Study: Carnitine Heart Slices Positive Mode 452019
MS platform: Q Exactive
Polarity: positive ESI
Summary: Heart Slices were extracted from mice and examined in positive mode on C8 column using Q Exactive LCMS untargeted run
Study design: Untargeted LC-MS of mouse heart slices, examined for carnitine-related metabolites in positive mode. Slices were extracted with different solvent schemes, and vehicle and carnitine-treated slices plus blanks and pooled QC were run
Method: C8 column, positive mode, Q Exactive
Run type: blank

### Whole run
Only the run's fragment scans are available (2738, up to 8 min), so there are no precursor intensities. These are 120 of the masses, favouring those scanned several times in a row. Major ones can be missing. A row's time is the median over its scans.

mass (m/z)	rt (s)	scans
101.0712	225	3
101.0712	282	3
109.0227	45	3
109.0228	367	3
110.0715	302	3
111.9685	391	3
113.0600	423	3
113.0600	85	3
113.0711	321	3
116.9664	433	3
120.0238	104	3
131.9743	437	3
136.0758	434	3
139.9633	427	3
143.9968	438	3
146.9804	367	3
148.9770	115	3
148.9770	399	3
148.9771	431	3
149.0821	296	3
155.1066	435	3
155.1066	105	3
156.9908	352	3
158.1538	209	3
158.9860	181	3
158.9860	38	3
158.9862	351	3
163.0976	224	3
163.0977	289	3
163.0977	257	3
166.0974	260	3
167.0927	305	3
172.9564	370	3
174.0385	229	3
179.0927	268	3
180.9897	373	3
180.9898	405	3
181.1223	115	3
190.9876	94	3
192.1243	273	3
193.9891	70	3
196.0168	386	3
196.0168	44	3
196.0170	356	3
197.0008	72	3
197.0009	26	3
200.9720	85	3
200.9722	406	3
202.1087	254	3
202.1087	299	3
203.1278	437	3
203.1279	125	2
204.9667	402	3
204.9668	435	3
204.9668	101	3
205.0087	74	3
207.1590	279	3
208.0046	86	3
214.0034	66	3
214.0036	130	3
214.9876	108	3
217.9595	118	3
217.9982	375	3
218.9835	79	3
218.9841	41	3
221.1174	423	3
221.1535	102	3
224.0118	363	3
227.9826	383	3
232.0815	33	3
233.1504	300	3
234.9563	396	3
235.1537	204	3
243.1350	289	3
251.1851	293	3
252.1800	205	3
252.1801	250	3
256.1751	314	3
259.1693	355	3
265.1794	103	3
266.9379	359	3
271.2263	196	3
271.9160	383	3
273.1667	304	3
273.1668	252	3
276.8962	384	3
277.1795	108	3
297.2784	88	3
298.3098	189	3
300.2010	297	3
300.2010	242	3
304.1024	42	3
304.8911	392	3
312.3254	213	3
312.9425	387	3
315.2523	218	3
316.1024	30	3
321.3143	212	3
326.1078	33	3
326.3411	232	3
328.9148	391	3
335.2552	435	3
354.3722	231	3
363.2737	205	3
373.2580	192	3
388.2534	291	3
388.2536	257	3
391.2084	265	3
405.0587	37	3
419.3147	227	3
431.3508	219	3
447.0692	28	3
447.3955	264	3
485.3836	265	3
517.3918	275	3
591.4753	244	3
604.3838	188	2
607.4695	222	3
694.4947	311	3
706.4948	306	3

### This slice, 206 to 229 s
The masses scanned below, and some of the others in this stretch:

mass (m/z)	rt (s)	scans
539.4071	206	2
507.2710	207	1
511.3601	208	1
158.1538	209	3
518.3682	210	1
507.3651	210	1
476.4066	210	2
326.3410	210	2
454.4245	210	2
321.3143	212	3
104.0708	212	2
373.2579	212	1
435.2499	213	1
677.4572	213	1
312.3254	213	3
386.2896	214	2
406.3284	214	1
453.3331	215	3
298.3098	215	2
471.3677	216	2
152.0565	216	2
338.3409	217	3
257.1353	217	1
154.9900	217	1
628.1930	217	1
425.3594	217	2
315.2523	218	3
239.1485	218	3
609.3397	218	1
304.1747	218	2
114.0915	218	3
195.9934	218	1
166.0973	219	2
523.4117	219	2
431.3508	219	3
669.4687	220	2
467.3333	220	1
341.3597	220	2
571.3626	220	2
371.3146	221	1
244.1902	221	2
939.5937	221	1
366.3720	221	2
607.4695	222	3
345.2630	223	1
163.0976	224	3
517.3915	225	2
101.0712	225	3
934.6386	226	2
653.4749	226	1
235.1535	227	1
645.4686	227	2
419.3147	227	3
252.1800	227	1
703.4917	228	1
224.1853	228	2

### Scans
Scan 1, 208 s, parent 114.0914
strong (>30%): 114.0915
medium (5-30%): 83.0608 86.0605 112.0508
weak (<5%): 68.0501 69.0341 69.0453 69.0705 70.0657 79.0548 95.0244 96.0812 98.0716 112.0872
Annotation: Likely formula C6H11NO ([M+H]+, ion C6H12NO+).
Annotated peaks: 68.0501 C4H6N+ loss of C2H6O; 69.0341 C4H5O+ loss of C2H7N; 69.0705 C5H9+ loss of CH3NO; 70.0657 C4H8N+ loss of C2H4O; 79.0548 C6H7+ loss of H2O + NH3; 86.0605 C4H8NO+ loss of C2H4; 96.0812 C6H10N+ loss of H2O; 114.0915 C6H12NO+ precursor
Structure candidates for C6H11NO [M+H]+, most likely first: Caprolactam, OC1=NCCCCC1: 5%; 1-Ethyl-2-pyrrolidinone, CCN1CCCC1=O: 5%; other: 90%

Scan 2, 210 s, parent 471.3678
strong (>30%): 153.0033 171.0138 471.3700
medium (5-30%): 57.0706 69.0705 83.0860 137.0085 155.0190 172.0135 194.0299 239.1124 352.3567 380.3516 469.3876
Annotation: By mass alone: 83.0860 C6H11+, 69.0705 C5H9+, 57.0706 C4H9+.

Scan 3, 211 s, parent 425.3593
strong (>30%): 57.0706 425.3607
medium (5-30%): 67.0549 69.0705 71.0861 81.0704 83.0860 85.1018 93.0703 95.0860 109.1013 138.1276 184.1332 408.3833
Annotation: By mass alone: 138.1276 C9H16N+, 109.1013 C8H13+, 95.0860 C7H11+, 93.0703 C7H9+, 85.1018 C6H13+, 83.0860 C6H11+, 81.0704 C6H9+, 71.0861 C5H11+, 69.0705 C5H9+, 67.0549 C5H7+, 57.0706 C4H9+.

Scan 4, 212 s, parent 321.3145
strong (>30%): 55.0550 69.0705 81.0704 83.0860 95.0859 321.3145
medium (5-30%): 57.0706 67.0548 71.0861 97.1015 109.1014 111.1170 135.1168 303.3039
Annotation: The ion is C22H41O+. Class: Fatty Acyls.
Annotated peaks: 55.0550 C4H7+; 57.0706 C4H9+; 67.0548 C5H7+; 69.0705 C5H9+; 71.0861 C5H11+; 81.0704 C6H9+; 83.0860 C6H11+; 95.0859 C7H11+; 97.1015 C7H13+; 109.1014 C8H13+; 111.1170 C8H15+; 135.1168 C10H15+; 303.3039 C22H39+ loss of H2O; 321.3145 C22H41O+ precursor

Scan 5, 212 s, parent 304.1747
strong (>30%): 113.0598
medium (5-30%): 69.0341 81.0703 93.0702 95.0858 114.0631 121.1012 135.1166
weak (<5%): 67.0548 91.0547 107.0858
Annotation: [M+NH4]+ of C14H22O6, probably C=C(C)C(=O)OCCOCCOCCOC(=O)C(=C)C. Class: Carboxylic acids and derivatives.
Annotated peaks: 67.0548 C5H7+; 69.0341 C4H5O+ (*C(=O)C(=C)C); 81.0703 C6H9+; 91.0547 C7H7+; 93.0702 C7H9+; 95.0858 C7H11+; 107.0858 C8H11+; 113.0598 C6H9O2+ (*CCOC(=O)C(=C)C); 121.1012 C9H13+; 135.1166 C10H15+
Structure candidates for C14H22O6 [M+NH4]+, most likely first: C=C(C)C(=O)OCCOCCOCCOC(=O)C(=C)C: 71%; other: 29%

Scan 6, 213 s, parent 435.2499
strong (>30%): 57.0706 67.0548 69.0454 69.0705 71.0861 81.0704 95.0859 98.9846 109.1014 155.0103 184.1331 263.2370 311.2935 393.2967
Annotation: Likely formula C21H39O7P ([M+H]+, ion C21H40O7P+). Class: Glycerophospholipids. This scan alone may not settle the call.
Annotated peaks: 57.0706 C4H9+; 67.0548 C5H7+; 69.0705 C5H9+; 71.0861 C5H11+; 81.0704 C6H9+; 95.0859 C7H11+; 98.9846 H4O4P+; 109.1014 C8H13+; 155.0103 C3H8O5P+; 263.2370 C18H31O+

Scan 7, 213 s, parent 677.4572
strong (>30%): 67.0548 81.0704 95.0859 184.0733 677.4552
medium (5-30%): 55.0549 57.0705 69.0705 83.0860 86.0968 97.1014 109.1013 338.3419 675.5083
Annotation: By mass alone: 109.1013 C8H13+, 97.1014 C7H13+, 95.0859 C7H11+, 86.0968 C5H12N+, 83.0860 C6H11+, 81.0704 C6H9+, 69.0705 C5H9+, 67.0548 C5H7+, 57.0705 C4H9+, 55.0549 C4H7+.

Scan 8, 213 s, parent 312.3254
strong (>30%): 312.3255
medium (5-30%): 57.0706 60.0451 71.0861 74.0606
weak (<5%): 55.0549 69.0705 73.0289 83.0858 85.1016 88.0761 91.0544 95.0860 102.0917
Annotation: The ion is C20H42NO+. This scan alone may not settle the call.
Annotated peaks: 55.0549 C4H7+; 57.0706 C4H9+; 60.0451 C2H6NO+; 69.0705 C5H9+; 71.0861 C5H11+; 74.0606 C3H8NO+; 83.0858 C6H11+; 85.1016 C6H13+; 88.0761 C4H10NO+; 95.0860 C7H11+; 102.0917 C5H12NO+; 312.3255 C20H42NO+ precursor

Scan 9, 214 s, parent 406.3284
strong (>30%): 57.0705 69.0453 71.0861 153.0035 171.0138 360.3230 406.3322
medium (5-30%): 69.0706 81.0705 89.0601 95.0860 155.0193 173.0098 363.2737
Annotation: Neutral losses: CH2O2 to 360.3230. By mass alone: 95.0860 C7H11+, 89.0601 C4H9O2+, 81.0705 C6H9+, 71.0861 C5H11+, 69.0706 C5H9+, 69.0453 C3H5N2+, 57.0705 C4H9+.

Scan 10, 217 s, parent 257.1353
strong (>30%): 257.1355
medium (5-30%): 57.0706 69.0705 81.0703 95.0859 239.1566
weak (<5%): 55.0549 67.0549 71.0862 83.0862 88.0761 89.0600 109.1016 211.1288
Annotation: By mass alone: 95.0859 C7H11+, 89.0600 C4H9O2+, 88.0761 C4H10NO+, 83.0862 C6H11+, 81.0703 C6H9+, 71.0862 C5H11+, 69.0705 C5H9+, 67.0549 C5H7+, 57.0706 C4H9+, 55.0549 C4H7+.

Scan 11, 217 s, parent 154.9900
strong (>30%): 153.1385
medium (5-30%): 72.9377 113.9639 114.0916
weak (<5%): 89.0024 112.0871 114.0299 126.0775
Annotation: Unknown.

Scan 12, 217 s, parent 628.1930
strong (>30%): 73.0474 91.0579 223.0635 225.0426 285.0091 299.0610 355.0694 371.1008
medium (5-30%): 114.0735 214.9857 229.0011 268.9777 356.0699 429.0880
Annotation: Not annotated.

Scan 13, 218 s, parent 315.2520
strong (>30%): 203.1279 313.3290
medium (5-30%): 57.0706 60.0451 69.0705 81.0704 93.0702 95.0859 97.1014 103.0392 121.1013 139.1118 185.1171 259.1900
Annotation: The ion is C18H35O4+.
Annotated peaks: 57.0706 C4H9+; 69.0705 C5H9+; 81.0704 C6H9+; 93.0702 C7H9+; 95.0859 C7H11+; 97.1014 C7H13+; 103.0392 C4H7O3+; 121.1013 C9H13+; 139.1118 C9H15O+; 185.1171 C10H17O3+; 203.1279 C10H19O4+; 259.1900 C14H27O4+ loss of C4H8

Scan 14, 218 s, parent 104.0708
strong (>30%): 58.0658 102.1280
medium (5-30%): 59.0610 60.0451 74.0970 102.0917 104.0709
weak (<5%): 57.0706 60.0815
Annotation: Tentative composition C4H10NO2+.
Annotated peaks: 58.0658 C3H8N+ loss of CH2O2; 60.0451 C2H6NO+ loss of C2H4O; 60.0815 C3H10N+ loss of CO2; 104.0709 C4H10NO2+ precursor

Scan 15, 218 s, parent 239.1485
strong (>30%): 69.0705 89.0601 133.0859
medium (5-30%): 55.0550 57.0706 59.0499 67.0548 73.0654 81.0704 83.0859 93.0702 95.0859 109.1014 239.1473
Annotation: Likely formula C10H22O6 ([M+H]+, ion C10H23O6+).
Annotated peaks: 55.0550 C4H7+; 57.0706 C4H9+; 59.0499 C3H7O+; 67.0548 C5H7+; 69.0705 C5H9+; 73.0654 C4H9O+; 81.0704 C6H9+; 83.0859 C6H11+; 89.0601 C4H9O2+; 93.0702 C7H9+; 95.0859 C7H11+; 109.1014 C8H13+; 133.0859 C6H13O3+; 239.1473 C10H23O6+ precursor
Structure candidates for C10H22O6 [M+H]+, most likely first: pentaethylene glycol, OCCOCCOCCOCCOCCO: 32%; other: 68%

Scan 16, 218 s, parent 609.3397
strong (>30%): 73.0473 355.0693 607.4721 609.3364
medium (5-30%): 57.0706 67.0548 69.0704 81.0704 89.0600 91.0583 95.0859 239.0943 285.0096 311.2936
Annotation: By mass alone: 95.0859 C7H11+, 89.0600 C4H9O2+, 81.0704 C6H9+, 69.0704 C5H9+, 67.0548 C5H7+, 57.0706 C4H9+.

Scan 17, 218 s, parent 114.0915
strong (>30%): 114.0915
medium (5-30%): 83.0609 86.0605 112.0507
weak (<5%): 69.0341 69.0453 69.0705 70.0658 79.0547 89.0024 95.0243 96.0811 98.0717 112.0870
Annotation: Likely formula C6H11NO ([M+H]+, ion C6H12NO+).

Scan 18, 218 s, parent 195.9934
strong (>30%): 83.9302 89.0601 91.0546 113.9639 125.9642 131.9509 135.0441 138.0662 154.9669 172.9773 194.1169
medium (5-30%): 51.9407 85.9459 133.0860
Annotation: Likely inorganic or metal-containing ion. This scan alone may not settle the call.

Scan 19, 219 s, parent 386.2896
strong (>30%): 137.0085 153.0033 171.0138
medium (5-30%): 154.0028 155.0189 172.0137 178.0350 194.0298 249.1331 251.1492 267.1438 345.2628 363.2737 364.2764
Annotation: Tentative composition C21H40NO5+. This ion alone may not settle the call. Some main peaks are unassigned, so the spectrum may be mixed.

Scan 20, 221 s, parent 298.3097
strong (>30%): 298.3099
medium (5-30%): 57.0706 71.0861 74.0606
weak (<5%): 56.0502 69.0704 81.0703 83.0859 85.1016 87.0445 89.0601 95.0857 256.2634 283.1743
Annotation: Likely formula C19H39NO ([M+H]+, ion C19H40NO+).
Annotated peaks: 56.0502 C3H6N+; 57.0706 C4H9+; 69.0704 C5H9+; 71.0861 C5H11+; 74.0606 C3H8NO+; 81.0703 C6H9+; 83.0859 C6H11+; 85.1016 C6H13+; 95.0857 C7H11+; 256.2634 C16H34NO+ loss of C3H6; 298.3099 C19H40NO+ precursor
Structure candidates for C19H39NO [M+H]+, most likely first: N-hexadecyl-N-methylacetamide, CCCCCCCCCCCCCCCCN(C)C(C)=O: 10%; other: 90%

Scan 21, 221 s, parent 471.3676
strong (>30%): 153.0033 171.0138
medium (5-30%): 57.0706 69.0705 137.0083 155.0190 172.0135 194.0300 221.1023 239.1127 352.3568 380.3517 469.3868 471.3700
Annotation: By mass alone: 69.0705 C5H9+, 57.0706 C4H9+.

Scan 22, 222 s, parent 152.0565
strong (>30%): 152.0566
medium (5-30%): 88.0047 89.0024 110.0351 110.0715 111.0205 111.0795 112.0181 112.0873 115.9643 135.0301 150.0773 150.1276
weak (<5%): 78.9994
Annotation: Tentative composition C5H6N5O+.

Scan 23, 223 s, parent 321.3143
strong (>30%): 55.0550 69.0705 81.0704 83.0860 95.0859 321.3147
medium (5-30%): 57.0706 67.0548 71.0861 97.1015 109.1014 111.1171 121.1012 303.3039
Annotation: Likely formula C22H42O2 ([M+H-H2O]+, ion C22H41O+). Class: Fatty Acyls.
Annotated peaks: 55.0550 C4H7+; 57.0706 C4H9+; 67.0548 C5H7+; 69.0705 C5H9+; 71.0861 C5H11+; 81.0704 C6H9+; 83.0860 C6H11+; 95.0859 C7H11+; 97.1015 C7H13+; 109.1014 C8H13+; 111.1171 C8H15+; 121.1012 C9H13+; 303.3039 C22H39+ loss of H2O; 321.3147 C22H41O+ precursor

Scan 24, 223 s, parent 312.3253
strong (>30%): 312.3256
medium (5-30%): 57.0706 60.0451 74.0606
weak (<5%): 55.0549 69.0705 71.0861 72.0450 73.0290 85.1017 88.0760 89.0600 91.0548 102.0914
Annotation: Likely formula C20H41NO ([M+H]+, ion C20H42NO+).
Annotated peaks: 55.0549 C4H7+; 57.0706 C4H9+; 60.0451 C2H6NO+; 69.0705 C5H9+; 71.0861 C5H11+; 72.0450 C3H6NO+; 74.0606 C3H8NO+; 85.1017 C6H13+; 88.0760 C4H10NO+; 102.0914 C5H12NO+; 312.3256 C20H42NO+ precursor

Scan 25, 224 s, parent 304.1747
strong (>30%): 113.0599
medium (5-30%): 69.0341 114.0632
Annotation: [M+NH4]+ of C14H22O6, probably C=C(C)C(=O)OCCOCCOCCOC(=O)C(=C)C. Class: Carboxylic acids and derivatives.
Annotated peaks: 69.0341 C4H5O+ (*C(=O)C(=C)C); 113.0599 C6H9O2+ (*CCOC(=O)C(=C)C)
Structure candidates for C14H22O6 [M+NH4]+, most likely first: C=C(C)C(=O)OCCOCCOCCOC(=O)C(=C)C: 73%; other: 27%

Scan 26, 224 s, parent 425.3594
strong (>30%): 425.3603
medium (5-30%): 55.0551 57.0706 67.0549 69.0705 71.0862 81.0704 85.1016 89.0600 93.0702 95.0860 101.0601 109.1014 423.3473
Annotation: By mass alone: 109.1014 C8H13+, 101.0601 C5H9O2+, 95.0860 C7H11+, 93.0702 C7H9+, 89.0600 C4H9O2+, 85.1016 C6H13+, 81.0704 C6H9+, 71.0862 C5H11+, 69.0705 C5H9+, 67.0549 C5H7+, 57.0706 C4H9+.

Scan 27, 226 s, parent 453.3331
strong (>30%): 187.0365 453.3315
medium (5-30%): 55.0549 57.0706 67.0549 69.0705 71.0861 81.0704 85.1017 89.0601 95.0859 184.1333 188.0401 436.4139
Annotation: Formula candidates: C23H50O6P+, score 0.52. Top candidate: [M+H]+ of C23H49O6P. Assuming C23H50O6P+: assigned ions: 187.0365 C4H12O6P+, 95.0859 C7H11+, 85.1017 C6H13+, 81.0704 C6H9+, 71.0861 C5H11+, 69.0705 C5H9+, 67.0549 C5H7+, 57.0706 C4H9+, 55.0549 C4H7+.

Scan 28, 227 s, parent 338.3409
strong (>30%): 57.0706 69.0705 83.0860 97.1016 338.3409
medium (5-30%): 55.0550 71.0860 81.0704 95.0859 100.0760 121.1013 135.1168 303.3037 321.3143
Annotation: C22H43NO, seen as [M+H]+: FA 22:1 amide. Double-bond position and branching are not determined. (fatty acid amide).
Annotated peaks: 55.0550 C4H7+; 57.0706 C4H9+; 69.0705 C5H9+; 71.0860 C5H11+; 81.0704 C6H9+; 83.0860 C6H11+; 95.0859 C7H11+; 97.1016 C7H13+; 100.0760 C5H10NO+; 121.1013 C9H13+; 135.1168 C10H15+; 321.3143 C22H41O+ loss of NH3; 338.3409 C22H44NO+ precursor

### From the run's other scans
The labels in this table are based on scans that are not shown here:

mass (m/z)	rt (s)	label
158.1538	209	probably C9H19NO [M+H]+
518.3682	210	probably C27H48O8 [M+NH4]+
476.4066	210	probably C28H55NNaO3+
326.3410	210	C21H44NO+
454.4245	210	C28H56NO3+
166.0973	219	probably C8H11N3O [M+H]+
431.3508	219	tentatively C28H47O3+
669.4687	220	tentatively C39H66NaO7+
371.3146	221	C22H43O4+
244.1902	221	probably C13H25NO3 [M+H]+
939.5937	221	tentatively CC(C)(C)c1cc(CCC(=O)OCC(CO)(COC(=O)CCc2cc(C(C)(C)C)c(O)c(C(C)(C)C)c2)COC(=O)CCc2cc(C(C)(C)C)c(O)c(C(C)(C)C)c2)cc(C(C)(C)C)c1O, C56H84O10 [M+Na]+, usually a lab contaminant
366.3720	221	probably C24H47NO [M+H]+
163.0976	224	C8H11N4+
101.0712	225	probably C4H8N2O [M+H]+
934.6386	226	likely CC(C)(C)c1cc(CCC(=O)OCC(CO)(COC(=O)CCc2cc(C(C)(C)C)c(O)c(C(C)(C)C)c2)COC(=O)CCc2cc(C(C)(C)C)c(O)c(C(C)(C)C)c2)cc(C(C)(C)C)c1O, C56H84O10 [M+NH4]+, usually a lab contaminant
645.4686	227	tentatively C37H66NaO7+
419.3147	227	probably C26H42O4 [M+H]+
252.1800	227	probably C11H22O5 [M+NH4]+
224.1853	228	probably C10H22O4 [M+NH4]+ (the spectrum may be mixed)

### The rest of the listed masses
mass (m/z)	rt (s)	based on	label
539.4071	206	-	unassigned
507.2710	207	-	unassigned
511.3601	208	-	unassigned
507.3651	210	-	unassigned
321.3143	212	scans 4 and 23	probably C22H42O2 [M+H-H2O]+
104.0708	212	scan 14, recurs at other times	tentatively C4H10NO2+ (perhaps background, or a peak's tail)
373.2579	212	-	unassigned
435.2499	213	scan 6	probably C21H39O7P [M+H]+
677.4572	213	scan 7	unassigned
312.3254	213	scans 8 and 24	probably C20H41NO [M+H]+
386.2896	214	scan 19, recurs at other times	tentatively C21H40NO5+ (the spectrum may be mixed) (perhaps background, or a peak's tail)
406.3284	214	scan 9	unassigned
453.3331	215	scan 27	unassigned
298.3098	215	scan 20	probably C19H39NO [M+H]+
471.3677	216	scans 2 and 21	unassigned
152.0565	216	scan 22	tentatively C5H6N5O+
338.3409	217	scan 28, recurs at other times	putatively FA 22:1 amide, C22H43NO [M+H]+, usually a lab contaminant (perhaps background, or a peak's tail)
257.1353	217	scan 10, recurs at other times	unassigned (perhaps background, or a peak's tail)
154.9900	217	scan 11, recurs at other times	unassigned (perhaps background, or a peak's tail)
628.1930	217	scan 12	unassigned
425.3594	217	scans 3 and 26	unassigned
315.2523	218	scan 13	C18H35O4+
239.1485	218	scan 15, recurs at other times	probably C10H22O6 [M+H]+ (perhaps background, or a peak's tail)
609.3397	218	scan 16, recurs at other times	unassigned (perhaps background, or a peak's tail)
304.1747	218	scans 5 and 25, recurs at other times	likely C=C(C)C(=O)OCCOCCOCCOC(=O)C(=C)C, C14H22O6 [M+NH4]+, usually a lab contaminant (perhaps background, or a peak's tail)
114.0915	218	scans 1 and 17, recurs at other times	probably C6H11NO [M+H]+ (perhaps background, or a peak's tail)
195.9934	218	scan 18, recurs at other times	probably an inorganic or metal-containing ion (perhaps background, or a peak's tail)
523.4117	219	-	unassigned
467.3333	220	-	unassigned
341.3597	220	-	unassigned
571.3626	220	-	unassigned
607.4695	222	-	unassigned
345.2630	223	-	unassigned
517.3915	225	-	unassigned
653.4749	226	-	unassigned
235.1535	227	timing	probably [M+H]+ of the molecule that gives 252.1800 (C11H22O5)
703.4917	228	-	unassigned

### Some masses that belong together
- At 227 s, 2 masses probably come from one molecule, C11H22O5: 252.1800 [M+NH4]+ and 235.1535 [M+H]+.